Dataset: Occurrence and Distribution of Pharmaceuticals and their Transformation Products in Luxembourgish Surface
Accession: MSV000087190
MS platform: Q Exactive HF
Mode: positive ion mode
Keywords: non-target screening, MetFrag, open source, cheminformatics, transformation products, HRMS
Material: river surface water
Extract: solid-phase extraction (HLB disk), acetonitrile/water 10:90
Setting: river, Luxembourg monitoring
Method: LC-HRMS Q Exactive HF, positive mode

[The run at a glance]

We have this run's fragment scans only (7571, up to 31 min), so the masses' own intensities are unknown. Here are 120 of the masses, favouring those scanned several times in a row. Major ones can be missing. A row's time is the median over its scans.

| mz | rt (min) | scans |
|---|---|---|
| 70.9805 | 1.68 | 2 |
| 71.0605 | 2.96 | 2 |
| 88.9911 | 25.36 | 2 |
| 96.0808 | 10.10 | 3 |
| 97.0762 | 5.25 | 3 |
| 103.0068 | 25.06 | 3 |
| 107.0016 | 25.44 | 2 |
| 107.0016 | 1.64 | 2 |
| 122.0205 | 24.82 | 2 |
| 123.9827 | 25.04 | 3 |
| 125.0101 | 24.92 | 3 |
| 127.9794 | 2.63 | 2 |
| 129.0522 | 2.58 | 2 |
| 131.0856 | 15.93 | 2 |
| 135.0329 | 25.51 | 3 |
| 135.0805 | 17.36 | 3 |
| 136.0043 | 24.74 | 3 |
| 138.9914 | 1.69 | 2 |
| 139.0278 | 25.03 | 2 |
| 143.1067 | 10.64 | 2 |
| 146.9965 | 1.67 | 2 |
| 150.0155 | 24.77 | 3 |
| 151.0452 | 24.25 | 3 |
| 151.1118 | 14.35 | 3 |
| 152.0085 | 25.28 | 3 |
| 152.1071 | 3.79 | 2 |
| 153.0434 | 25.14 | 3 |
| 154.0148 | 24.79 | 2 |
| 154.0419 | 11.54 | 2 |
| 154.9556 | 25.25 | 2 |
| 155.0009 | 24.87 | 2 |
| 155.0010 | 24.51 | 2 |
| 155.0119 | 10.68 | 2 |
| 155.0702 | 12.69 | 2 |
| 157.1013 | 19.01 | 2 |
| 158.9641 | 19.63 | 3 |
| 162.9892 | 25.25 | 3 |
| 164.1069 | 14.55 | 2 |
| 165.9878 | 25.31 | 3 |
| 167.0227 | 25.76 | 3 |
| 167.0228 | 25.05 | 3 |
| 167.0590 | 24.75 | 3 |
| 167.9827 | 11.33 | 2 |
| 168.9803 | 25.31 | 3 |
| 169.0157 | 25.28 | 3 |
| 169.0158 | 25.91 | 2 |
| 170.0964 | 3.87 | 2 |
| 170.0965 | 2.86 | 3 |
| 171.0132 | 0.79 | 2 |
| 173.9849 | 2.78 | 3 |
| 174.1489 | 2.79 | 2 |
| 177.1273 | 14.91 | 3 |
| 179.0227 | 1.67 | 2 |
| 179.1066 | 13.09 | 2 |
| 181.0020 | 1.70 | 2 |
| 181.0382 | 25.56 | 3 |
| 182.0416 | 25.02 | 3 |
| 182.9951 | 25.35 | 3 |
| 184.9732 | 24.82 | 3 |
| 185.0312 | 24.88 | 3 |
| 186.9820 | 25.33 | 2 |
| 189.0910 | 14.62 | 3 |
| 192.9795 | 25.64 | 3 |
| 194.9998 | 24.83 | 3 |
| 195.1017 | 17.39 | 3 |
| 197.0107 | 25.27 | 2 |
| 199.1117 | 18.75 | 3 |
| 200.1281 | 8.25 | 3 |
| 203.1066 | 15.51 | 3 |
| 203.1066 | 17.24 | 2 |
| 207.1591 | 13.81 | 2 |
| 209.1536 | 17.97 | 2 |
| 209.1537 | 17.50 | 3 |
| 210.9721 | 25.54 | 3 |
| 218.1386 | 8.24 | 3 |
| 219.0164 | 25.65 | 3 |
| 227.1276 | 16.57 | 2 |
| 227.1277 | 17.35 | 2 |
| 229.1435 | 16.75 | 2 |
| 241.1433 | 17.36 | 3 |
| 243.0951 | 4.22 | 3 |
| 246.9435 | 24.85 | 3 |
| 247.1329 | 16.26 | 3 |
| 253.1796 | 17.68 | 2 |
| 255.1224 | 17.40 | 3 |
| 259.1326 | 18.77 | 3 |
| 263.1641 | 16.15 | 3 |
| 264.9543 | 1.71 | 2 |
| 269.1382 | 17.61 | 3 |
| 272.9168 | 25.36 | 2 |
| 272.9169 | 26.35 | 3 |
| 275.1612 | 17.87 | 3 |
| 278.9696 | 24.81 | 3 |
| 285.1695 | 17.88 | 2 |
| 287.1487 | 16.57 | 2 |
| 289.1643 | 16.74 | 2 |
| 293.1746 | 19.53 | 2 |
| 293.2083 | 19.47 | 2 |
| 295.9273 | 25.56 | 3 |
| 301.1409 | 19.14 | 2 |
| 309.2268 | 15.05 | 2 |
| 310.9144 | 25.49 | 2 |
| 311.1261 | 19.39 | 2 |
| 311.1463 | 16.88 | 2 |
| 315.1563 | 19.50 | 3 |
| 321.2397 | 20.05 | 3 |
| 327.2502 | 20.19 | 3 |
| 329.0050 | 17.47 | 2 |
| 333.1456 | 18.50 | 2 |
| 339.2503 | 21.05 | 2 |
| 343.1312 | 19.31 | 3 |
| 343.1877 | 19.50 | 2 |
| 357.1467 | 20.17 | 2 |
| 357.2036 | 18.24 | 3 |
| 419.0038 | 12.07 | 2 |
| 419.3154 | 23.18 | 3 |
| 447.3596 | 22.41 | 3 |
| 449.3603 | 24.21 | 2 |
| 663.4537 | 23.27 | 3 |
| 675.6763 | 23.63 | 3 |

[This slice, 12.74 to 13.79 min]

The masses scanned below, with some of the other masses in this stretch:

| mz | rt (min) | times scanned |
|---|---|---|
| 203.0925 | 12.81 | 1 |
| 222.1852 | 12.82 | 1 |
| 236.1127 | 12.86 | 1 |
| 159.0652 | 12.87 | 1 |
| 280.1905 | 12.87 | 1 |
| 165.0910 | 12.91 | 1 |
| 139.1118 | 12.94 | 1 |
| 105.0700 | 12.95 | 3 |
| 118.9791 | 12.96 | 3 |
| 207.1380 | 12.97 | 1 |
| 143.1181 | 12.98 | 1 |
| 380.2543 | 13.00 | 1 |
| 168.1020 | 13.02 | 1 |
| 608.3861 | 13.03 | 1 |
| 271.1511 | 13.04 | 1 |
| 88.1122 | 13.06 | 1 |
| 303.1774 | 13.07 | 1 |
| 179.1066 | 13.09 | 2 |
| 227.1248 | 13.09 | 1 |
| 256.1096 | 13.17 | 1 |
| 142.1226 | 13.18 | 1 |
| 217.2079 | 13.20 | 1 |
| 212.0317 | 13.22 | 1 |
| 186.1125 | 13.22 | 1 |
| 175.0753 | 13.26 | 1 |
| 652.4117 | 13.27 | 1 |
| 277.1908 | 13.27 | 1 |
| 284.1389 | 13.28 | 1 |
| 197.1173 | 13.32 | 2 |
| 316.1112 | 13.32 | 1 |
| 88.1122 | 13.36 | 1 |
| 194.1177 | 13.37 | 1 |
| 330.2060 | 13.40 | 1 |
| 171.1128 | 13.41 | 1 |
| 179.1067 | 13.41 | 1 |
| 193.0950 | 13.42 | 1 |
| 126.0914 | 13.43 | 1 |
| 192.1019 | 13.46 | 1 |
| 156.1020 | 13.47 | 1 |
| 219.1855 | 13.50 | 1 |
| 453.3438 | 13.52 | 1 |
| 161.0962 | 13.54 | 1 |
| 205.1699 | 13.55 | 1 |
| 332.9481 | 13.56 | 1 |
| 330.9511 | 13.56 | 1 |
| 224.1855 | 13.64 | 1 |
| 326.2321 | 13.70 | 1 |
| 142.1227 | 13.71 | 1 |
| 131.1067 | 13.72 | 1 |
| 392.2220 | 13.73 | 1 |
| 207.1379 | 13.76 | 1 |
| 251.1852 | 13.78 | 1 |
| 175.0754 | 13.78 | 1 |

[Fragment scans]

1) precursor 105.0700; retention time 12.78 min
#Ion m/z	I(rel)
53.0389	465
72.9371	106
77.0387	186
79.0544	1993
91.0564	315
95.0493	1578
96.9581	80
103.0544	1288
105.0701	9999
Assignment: Composition C8H9+; not identified further.

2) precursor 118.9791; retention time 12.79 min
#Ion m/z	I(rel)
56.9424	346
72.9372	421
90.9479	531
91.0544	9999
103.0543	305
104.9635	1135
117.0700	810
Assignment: Formula: undetermined. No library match.

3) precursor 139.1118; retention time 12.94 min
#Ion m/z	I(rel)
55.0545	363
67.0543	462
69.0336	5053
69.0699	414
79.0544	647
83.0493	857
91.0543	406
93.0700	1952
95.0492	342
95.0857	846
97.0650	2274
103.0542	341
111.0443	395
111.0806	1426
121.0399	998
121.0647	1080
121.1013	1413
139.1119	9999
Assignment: Composition C9H15O+; not identified further.
Fragment ions:
  55.0545: C4H7+
  67.0543: C5H7+
  69.0336: C4H5O+
  69.0699: C5H9+
  79.0544: C6H7+
  83.0493: C5H7O+
  91.0543: C7H7+
  93.0700: C7H9+
  95.0492: C6H7O+
  95.0857: C7H11+
  97.0650: C6H9O+
  111.0806: C7H11O+
  121.1013: C9H13+
  139.1119: C9H15O+ (precursor)

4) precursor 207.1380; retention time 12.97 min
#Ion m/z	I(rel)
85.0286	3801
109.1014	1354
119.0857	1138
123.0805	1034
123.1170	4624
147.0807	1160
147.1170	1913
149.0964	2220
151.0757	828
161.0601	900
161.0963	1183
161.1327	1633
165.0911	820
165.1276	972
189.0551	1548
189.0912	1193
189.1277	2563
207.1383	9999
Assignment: Composition C13H19O2+; not identified further.
Fragment ions:
  85.0286: C4H5O2+
  109.1014: C8H13+
  119.0857: C9H11+
  123.0805: C8H11O+
  123.1170: C9H15+
  147.0807: C10H11O+
  147.1170: C11H15+
  149.0964: C10H13O+
  151.0757: C9H11O2+
  161.0963: C11H13O+
  161.1327: C12H17+
  165.0911: C10H13O2+
  165.1276: C11H17O+
  189.1277: C13H17O+
  207.1383: C13H19O2+ (precursor)

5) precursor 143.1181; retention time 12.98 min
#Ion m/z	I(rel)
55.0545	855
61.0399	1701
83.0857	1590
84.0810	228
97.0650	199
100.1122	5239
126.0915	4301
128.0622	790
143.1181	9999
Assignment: C7H15N2O+; most likely C7H14N2O as [M+H]+. No structure assigned.
Fragment ions:
  55.0545: C4H7+
  83.0857: C6H11+
  84.0810: C5H10N+
  100.1122: C6H14N+
  126.0915: C7H12NO+
  143.1181: C7H15N2O+ (precursor)

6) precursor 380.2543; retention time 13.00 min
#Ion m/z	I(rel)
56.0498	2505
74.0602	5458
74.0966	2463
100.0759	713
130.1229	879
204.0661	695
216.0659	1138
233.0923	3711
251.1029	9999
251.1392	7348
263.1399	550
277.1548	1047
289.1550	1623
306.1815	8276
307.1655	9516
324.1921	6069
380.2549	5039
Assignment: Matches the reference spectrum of Celiprolol. Formula C20H33N3O4, ion [M+H]+, structure CCN(CC)C(=O)Nc1ccc(OCC(O)CNC(C)(C)C)c(C(C)=O)c1. Class: Organooxygen compounds.
Fragment ions:
  56.0498: C3H6N+
  74.0602: C3H8NO+
  74.0966: C4H12N+
  100.0759: C5H10NO+ from *C(=O)N(CC)CC
  130.1229: C7H16NO+ from *CC(O)CNC(C)(C)C
  204.0661: C11H10NO3+
  251.1029: C12H15N2O4+
  251.1392: C13H19N2O3+ from *Oc1ccc(NC(=O)N(CC)CC)cc1C(C)=O
  263.1399: C14H19N2O3+ from *COc1ccc(NC(=O)N(CC)CC)cc1C(C)=O
  277.1548: C15H21N2O3+
  306.1815: C16H24N3O3+
  307.1655: C16H23N2O4+
  324.1921: C16H26N3O4+ from *NCC(O)COc1ccc(NC(=O)N(CC)CC)cc1C(C)=O
  380.2549: C20H34N3O4+ (precursor)

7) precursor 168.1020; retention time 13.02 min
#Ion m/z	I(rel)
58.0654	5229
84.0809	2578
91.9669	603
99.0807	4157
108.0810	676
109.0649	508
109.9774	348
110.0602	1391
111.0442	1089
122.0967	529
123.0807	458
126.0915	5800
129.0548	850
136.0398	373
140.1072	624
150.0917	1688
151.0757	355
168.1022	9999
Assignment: Composition C9H14NO2+; not identified further.
Fragment ions:
  58.0654: C3H8N+
  84.0809: C5H10N+
  99.0807: C6H11O+
  108.0810: C7H10N+
  109.0649: C7H9O+
  110.0602: C6H8NO+
  111.0442: C6H7O2+
  122.0967: C8H12N+
  123.0807: C8H11O+
  126.0915: C7H12NO+
  140.1072: C8H14NO+
  150.0917: C9H12NO+
  151.0757: C9H11O2+
  168.1022: C9H14NO2+ (precursor)

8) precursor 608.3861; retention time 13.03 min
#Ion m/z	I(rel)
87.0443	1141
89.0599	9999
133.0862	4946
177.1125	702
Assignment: Formula C26H54O14, ion [M+NH4]+. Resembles HO-PEG13-OH (OCCOCCOCCOCCOCCOCCOCCOCCOCCOCCOCCOCCOCCO) but not peak for peak; possibly an isomer.
Fragment ions:
  87.0443: C4H7O2+
  89.0599: C4H9O2+
  133.0862: C6H13O3+
  177.1125: C8H17O4+

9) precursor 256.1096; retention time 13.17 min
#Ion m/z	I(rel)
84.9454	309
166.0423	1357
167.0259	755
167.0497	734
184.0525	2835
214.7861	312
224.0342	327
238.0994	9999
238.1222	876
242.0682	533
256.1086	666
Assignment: Tentative: Radafaxine (C13H18ClNO2, [M+H]+), CC1NC(C)(C)COC1(O)c1cccc(Cl)c1, or a close isomer. Ambiguous: hydroxybupropion (CC(NC(C)(C)CO)C(=O)c1cccc(Cl)c1) fits too. Belongs to Organoheterocyclic compounds > Oxazinanes.
Fragment ions:
  166.0423: C9H9ClN+
  167.0259: C9H8ClO+
  184.0525: C9H11ClNO+
  238.0994: C13H17ClNO+
  256.1086: C13H19ClNO2+ (precursor)

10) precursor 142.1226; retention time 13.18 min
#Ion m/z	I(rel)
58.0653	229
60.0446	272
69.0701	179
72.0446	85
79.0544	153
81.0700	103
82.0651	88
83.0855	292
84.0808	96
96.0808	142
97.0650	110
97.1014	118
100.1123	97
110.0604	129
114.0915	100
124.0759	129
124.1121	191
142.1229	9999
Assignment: Composition C8H16NO+; not identified further.
Fragment ions:
  58.0653: C3H8N+
  60.0446: C2H6NO+
  69.0701: C5H9+
  72.0446: C3H6NO+
  79.0544: C6H7+
  81.0700: C6H9+
  82.0651: C5H8N+
  83.0855: C6H11+
  84.0808: C5H10N+
  96.0808: C6H10N+
  97.0650: C6H9O+
  97.1014: C7H13+
  100.1123: C6H14N+
  114.0915: C6H12NO+
  124.1121: C8H14N+
  142.1229: C8H16NO+ (precursor)

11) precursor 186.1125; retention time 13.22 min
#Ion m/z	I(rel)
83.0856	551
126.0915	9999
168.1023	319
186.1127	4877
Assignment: Composition C9H16NO3+; not identified further.
Fragment ions:
  83.0856: C6H11+
  126.0915: C7H12NO+
  186.1127: C9H16NO3+ (precursor)

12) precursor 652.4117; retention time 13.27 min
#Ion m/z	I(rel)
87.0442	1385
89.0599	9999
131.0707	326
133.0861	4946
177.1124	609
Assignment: Tentative: HO-PEG14-OH (C28H58O15, [M+NH4]+), OCCOCCOCCOCCOCCOCCOCCOCCOCCOCCOCCOCCOCCOCCO, or a close isomer.
Fragment ions:
  87.0442: C4H7O2+
  89.0599: C4H9O2+
  131.0707: C6H11O3+
  133.0861: C6H13O3+
  177.1124: C8H17O4+

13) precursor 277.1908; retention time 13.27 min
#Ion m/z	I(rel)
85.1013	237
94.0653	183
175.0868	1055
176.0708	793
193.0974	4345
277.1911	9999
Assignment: C16H25N2O2+; most likely C16H24N2O2 as [M+H]+. No structure assigned.
Fragment ions:
  85.1013: C6H13+
  94.0653: C6H8N+
  175.0868: C10H11N2O+
  176.0708: C10H10NO2+
  193.0974: C10H13N2O2+
  277.1911: C16H25N2O2+ (precursor)

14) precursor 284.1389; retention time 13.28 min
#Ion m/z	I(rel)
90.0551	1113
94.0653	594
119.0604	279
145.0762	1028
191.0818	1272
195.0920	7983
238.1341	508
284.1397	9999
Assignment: C16H18N3O2+; most likely C16H17N3O2 as [M+H]+. No structure assigned. Class: Carboxylic acids and derivatives.
Fragment ions:
  90.0551: C3H8NO2+
  94.0653: C6H8N+
  145.0762: C9H9N2+
  191.0818: C10H11N2O2+
  195.0920: C13H11N2+
  238.1341: C15H16N3+
  284.1397: C16H18N3O2+ (precursor)
Possible structures for C16H17N3O2 [M+H]+ (probability):
  20% CC(N=C(Nc1ccccc1)Nc1ccccc1)C(=O)O (in silico)
  80% other

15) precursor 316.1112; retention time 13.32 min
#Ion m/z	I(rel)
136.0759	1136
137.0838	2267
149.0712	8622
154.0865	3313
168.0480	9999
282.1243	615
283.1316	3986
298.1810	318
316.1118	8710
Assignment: Neutral formula C16H17N3O2S ([M+H]+); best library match Omeprazole 4-desmethylthioether, SMILES COc1ccc2[nH]c(SCc3ncc(C)c(O)c3C)nc2c1.
Fragment ions:
  136.0759: C8H10NO+ from *Cc1ncc(C)c(O)c1C
  137.0838: C8H11NO+•
  149.0712: C8H9N2O+ from *c1nc2cc(OC)ccc2[nH]1
  168.0480: C8H10NOS+ from *SCc1ncc(C)c(O)c1C
  282.1243: C16H16N3O2+
  283.1316: C16H17N3O2+•
  316.1118: C16H18N3O2S+ (precursor)

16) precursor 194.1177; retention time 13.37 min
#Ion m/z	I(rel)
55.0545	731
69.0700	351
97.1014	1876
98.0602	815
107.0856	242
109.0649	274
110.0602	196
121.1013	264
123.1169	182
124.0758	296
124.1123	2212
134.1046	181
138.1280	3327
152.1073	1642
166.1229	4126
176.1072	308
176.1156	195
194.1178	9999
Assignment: Composition C11H16NO2+; not identified further.
Fragment ions:
  55.0545: C4H7+
  69.0700: C5H9+
  97.1014: C7H13+
  98.0602: C5H8NO+
  107.0856: C8H11+
  109.0649: C7H9O+
  110.0602: C6H8NO+
  121.1013: C9H13+
  123.1169: C9H15+
  124.0758: C7H10NO+
  124.1123: C8H14N+
  138.1280: C9H16N+
  152.1073: C9H14NO+
  166.1229: C10H16NO+
  176.1072: C11H14NO+
  194.1178: C11H16NO2+ (precursor)

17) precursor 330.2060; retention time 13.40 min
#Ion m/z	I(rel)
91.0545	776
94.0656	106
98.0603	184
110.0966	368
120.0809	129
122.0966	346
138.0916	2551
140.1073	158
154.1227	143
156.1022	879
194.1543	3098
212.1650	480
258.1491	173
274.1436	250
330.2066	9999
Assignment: C20H28NO3+; most likely C20H28NO3 as [M]+. No structure assigned.
Fragment ions:
  91.0545: C7H7+
  98.0603: C5H8NO+
  110.0966: C7H12N+
  120.0809: C8H10N+
  122.0966: C8H12N+
  138.0916: C8H12NO+
  140.1073: C8H14NO+
  154.1227: C9H16NO+
  156.1022: C8H14NO2+
  194.1543: C12H20NO+
  212.1650: C12H22NO2+
  258.1491: C16H20NO2+
  274.1436: C16H20NO3+
  330.2066: C20H28NO3+ (precursor)
Possible structures for C20H28NO3 [M]+ (probability):
  10% CCCC[N+]1(C)C2CC(OC(=O)Cc3ccccc3)CC1C1OC12
  6% CC(C)C[N+]1(C)C2CC(OC(=O)Cc3ccccc3)CC1C1OC12 (in silico)
  84% other

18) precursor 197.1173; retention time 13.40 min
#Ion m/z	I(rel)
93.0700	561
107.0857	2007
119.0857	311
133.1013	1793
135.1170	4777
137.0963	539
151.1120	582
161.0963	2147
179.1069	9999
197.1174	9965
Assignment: C11H16O3, seen as [M+H]+. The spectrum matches Loliolide, C12(C)CC(O)CC(C)(C)C1=CC(=O)O2 (MSI level 2).
Fragment ions:
  93.0700: C7H9+
  107.0857: C8H11+
  119.0857: C9H11+
  133.1013: C10H13+
  135.1170: C10H15+
  137.0963: C9H13O+
  151.1120: C10H15O+
  161.0963: C11H13O+
  179.1069: C11H15O2+
  197.1174: C11H17O3+ (precursor)

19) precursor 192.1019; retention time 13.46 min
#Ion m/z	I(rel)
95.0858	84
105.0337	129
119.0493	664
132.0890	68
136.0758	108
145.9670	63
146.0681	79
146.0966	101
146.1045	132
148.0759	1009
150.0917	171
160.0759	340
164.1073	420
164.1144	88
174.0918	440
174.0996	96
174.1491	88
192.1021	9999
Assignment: Composition C11H14NO2+; not identified further.
Fragment ions:
  95.0858: C7H11+
  105.0337: C7H5O+
  119.0493: C8H7O+
  136.0758: C8H10NO+
  146.0966: C10H12N+
  148.0759: C9H10NO+
  150.0917: C9H12NO+
  160.0759: C10H10NO+
  164.1073: C10H14NO+
  174.0918: C11H12NO+
  192.1021: C11H14NO2+ (precursor)

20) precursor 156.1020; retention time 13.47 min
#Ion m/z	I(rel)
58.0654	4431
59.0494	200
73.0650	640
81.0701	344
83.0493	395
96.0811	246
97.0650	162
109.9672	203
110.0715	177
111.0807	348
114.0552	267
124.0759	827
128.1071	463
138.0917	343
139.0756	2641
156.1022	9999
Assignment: Composition C8H14NO2+; not identified further.
Fragment ions:
  58.0654: C3H8N+
  59.0494: C3H7O+
  73.0650: C4H9O+
  81.0701: C6H9+
  83.0493: C5H7O+
  96.0811: C6H10N+
  111.0807: C7H11O+
  114.0552: C5H8NO2+
  124.0759: C7H10NO+
  128.1071: C7H14NO+
  138.0917: C8H12NO+
  139.0756: C8H11O2+
  156.1022: C8H14NO2+ (precursor)

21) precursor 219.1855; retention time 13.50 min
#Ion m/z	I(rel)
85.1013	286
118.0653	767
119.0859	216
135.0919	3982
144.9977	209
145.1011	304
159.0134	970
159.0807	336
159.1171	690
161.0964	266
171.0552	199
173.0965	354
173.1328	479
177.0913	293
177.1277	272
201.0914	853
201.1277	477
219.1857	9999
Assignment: C14H23N2+; most likely C14H22N2 as [M+H]+. No structure assigned.
Fragment ions:
  85.1013: C6H13+
  118.0653: C8H8N+
  119.0859: C9H11+
  135.0919: C8H11N2+
  145.1011: C11H13+
  159.1171: C12H15+
  173.1328: C13H17+
  219.1857: C14H23N2+ (precursor)

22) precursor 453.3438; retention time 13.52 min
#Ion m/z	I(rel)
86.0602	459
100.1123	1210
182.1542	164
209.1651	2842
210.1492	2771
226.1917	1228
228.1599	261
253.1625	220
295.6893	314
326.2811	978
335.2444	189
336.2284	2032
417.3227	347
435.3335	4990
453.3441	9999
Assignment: Composition C24H45N4O4+; not identified further.
Fragment ions:
  86.0602: C4H8NO+
  100.1123: C6H14N+
  209.1651: C12H21N2O+
  210.1492: C12H20NO2+
  226.1917: C12H24N3O+
  228.1599: C12H22NO3+
  326.2811: C18H36N3O2+
  336.2284: C18H30N3O3+
  417.3227: C24H41N4O2+
  435.3335: C24H43N4O3+
  453.3441: C24H45N4O4+ (precursor)

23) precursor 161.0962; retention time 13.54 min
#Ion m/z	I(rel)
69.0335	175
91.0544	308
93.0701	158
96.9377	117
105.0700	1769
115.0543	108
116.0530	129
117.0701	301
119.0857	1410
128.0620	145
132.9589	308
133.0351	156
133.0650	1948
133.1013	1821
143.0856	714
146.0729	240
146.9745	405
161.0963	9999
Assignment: Composition C11H13O+; not identified further.
Fragment ions:
  69.0335: C4H5O+
  91.0544: C7H7+
  93.0701: C7H9+
  105.0700: C8H9+
  115.0543: C9H7+
  117.0701: C9H9+
  119.0857: C9H11+
  133.0650: C9H9O+
  133.1013: C10H13+
  143.0856: C11H11+
  146.0729: C10H10O+•
  161.0963: C11H13O+ (precursor)

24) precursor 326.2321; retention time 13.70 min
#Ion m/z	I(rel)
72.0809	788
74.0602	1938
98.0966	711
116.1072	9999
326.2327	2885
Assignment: C18H31NO4, seen as [M+H]+. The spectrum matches Bisoprolol, CC(C)NCC(O)COc1ccc(COCCOC(C)C)cc1 (MSI level 2).
Fragment ions:
  72.0809: C4H10N+ from *CNC(C)C
  74.0602: C3H8NO+
  98.0966: C6H12N+
  116.1072: C6H14NO+ from *CC(O)CNC(C)C
  326.2327: C18H32NO4+ (precursor)

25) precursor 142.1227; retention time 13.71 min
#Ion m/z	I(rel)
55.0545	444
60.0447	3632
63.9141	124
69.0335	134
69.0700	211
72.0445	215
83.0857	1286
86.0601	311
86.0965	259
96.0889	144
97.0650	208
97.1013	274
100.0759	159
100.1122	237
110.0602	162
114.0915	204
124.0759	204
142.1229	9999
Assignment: C8H16NO+; most likely C8H15NO as [M+H]+. No structure assigned.
Fragment ions:
  55.0545: C4H7+
  60.0447: C2H6NO+
  69.0700: C5H9+
  72.0445: C3H6NO+
  83.0857: C6H11+
  86.0601: C4H8NO+
  86.0965: C5H12N+
  97.0650: C6H9O+
  97.1013: C7H13+
  100.0759: C5H10NO+
  100.1122: C6H14N+
  114.0915: C6H12NO+
  142.1229: C8H16NO+ (precursor)
Possible structures for C8H15NO [M+H]+ (probability):
  47% N-Cyclohexylacetamide, CC(=O)NC1CCCCC1
  53% other

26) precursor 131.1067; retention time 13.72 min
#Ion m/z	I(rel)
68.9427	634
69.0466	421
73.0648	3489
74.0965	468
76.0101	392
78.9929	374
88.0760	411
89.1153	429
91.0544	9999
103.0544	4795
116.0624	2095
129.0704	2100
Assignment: C7H15O2+; most likely C7H14O2 as [M+H]+. No structure assigned.

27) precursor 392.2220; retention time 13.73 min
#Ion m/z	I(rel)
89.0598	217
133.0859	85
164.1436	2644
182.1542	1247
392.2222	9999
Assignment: Composition C25H30NO3+; not identified further. Class: Benzene and substituted derivatives.
Fragment ions:
  164.1436: C11H18N+
  182.1542: C11H20NO+
  392.2222: C25H30NO3+ (precursor)

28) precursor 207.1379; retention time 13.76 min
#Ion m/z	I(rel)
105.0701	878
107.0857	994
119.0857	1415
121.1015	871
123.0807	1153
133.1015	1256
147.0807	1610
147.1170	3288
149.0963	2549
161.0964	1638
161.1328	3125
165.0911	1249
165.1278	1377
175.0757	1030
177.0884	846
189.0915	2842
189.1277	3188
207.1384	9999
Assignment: Composition C13H19O2+; not identified further.
Fragment ions:
  105.0701: C8H9+
  107.0857: C8H11+
  119.0857: C9H11+
  121.1015: C9H13+
  123.0807: C8H11O+
  133.1015: C10H13+
  147.0807: C10H11O+
  147.1170: C11H15+
  149.0963: C10H13O+
  161.0964: C11H13O+
  161.1328: C12H17+
  165.0911: C10H13O2+
  165.1278: C11H17O+
  189.1277: C13H17O+
  207.1384: C13H19O2+ (precursor)

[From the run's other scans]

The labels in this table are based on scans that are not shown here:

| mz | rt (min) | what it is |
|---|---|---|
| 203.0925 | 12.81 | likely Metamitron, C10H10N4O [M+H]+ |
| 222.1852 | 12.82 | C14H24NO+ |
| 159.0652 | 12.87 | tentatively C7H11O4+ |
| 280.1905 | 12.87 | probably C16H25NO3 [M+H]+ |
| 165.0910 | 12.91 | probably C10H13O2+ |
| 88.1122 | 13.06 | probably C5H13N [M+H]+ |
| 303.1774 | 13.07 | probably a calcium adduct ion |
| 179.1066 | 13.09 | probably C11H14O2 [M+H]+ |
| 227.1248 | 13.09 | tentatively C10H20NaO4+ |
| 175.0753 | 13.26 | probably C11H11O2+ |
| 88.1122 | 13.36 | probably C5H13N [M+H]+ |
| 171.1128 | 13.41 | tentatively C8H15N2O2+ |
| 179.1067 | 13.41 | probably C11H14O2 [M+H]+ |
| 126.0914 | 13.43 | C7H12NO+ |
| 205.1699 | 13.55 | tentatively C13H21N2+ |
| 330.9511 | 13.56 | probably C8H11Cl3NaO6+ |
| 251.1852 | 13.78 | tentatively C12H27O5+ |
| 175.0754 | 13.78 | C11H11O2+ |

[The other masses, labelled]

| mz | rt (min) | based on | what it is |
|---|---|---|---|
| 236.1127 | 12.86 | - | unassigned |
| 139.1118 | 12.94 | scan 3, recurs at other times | C9H15O+ (perhaps background, or a peak's tail) |
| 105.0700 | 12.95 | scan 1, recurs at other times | probably C8H9+ (perhaps background, or a peak's tail) |
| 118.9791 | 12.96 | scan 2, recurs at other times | unassigned (perhaps background, or a peak's tail) |
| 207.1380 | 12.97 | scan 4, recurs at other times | C13H19O2+ (perhaps background, or a peak's tail) |
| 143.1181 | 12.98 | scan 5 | probably C7H14N2O [M+H]+ |
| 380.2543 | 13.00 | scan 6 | putatively Celiprolol, C20H33N3O4 [M+H]+ |
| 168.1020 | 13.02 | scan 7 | C9H14NO2+ |
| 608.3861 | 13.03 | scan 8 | tentatively HO-PEG13-OH or an isomer, C26H54O14 [M+NH4]+, usually a lab contaminant |
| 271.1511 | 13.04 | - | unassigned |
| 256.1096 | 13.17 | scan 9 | tentatively Radafaxine or an isomer, C13H18ClNO2 [M+H]+ |
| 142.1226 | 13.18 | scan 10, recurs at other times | C8H16NO+ (perhaps background, or a peak's tail) |
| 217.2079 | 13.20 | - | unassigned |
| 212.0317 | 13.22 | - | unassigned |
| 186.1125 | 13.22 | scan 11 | C9H16NO3+ |
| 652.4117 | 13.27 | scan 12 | tentatively HO-PEG14-OH or an isomer, C28H58O15 [M+NH4]+, usually a lab contaminant |
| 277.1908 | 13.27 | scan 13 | probably C16H24N2O2 [M+H]+ |
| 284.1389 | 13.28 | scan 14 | probably C16H17N3O2 [M+H]+ |
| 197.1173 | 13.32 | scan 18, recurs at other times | putatively Loliolide, C11H16O3 [M+H]+ (perhaps background, or a peak's tail) |
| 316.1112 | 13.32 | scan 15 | putatively Omeprazole 4-desmethylthioether, C16H17N3O2S [M+H]+ |
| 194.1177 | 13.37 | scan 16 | C11H16NO2+ |
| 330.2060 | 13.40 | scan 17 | probably C20H28NO3 [M]+ |
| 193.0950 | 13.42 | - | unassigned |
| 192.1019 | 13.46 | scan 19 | C11H14NO2+ |
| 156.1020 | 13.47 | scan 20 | C8H14NO2+ |
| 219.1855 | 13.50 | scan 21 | probably C14H22N2 [M+H]+ |
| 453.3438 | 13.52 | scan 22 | C24H45N4O4+ |
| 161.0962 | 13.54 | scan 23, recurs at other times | C11H13O+ (perhaps background, or a peak's tail) |
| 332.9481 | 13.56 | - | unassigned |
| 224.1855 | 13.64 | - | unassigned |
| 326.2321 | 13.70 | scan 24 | putatively Bisoprolol, C18H31NO4 [M+H]+ |
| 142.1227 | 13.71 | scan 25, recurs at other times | probably C8H15NO [M+H]+ (perhaps background, or a peak's tail) |
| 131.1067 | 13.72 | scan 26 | probably C7H14O2 [M+H]+ |
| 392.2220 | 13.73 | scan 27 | C25H30NO3+ |
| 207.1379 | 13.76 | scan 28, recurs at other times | C13H19O2+ (perhaps background, or a peak's tail) |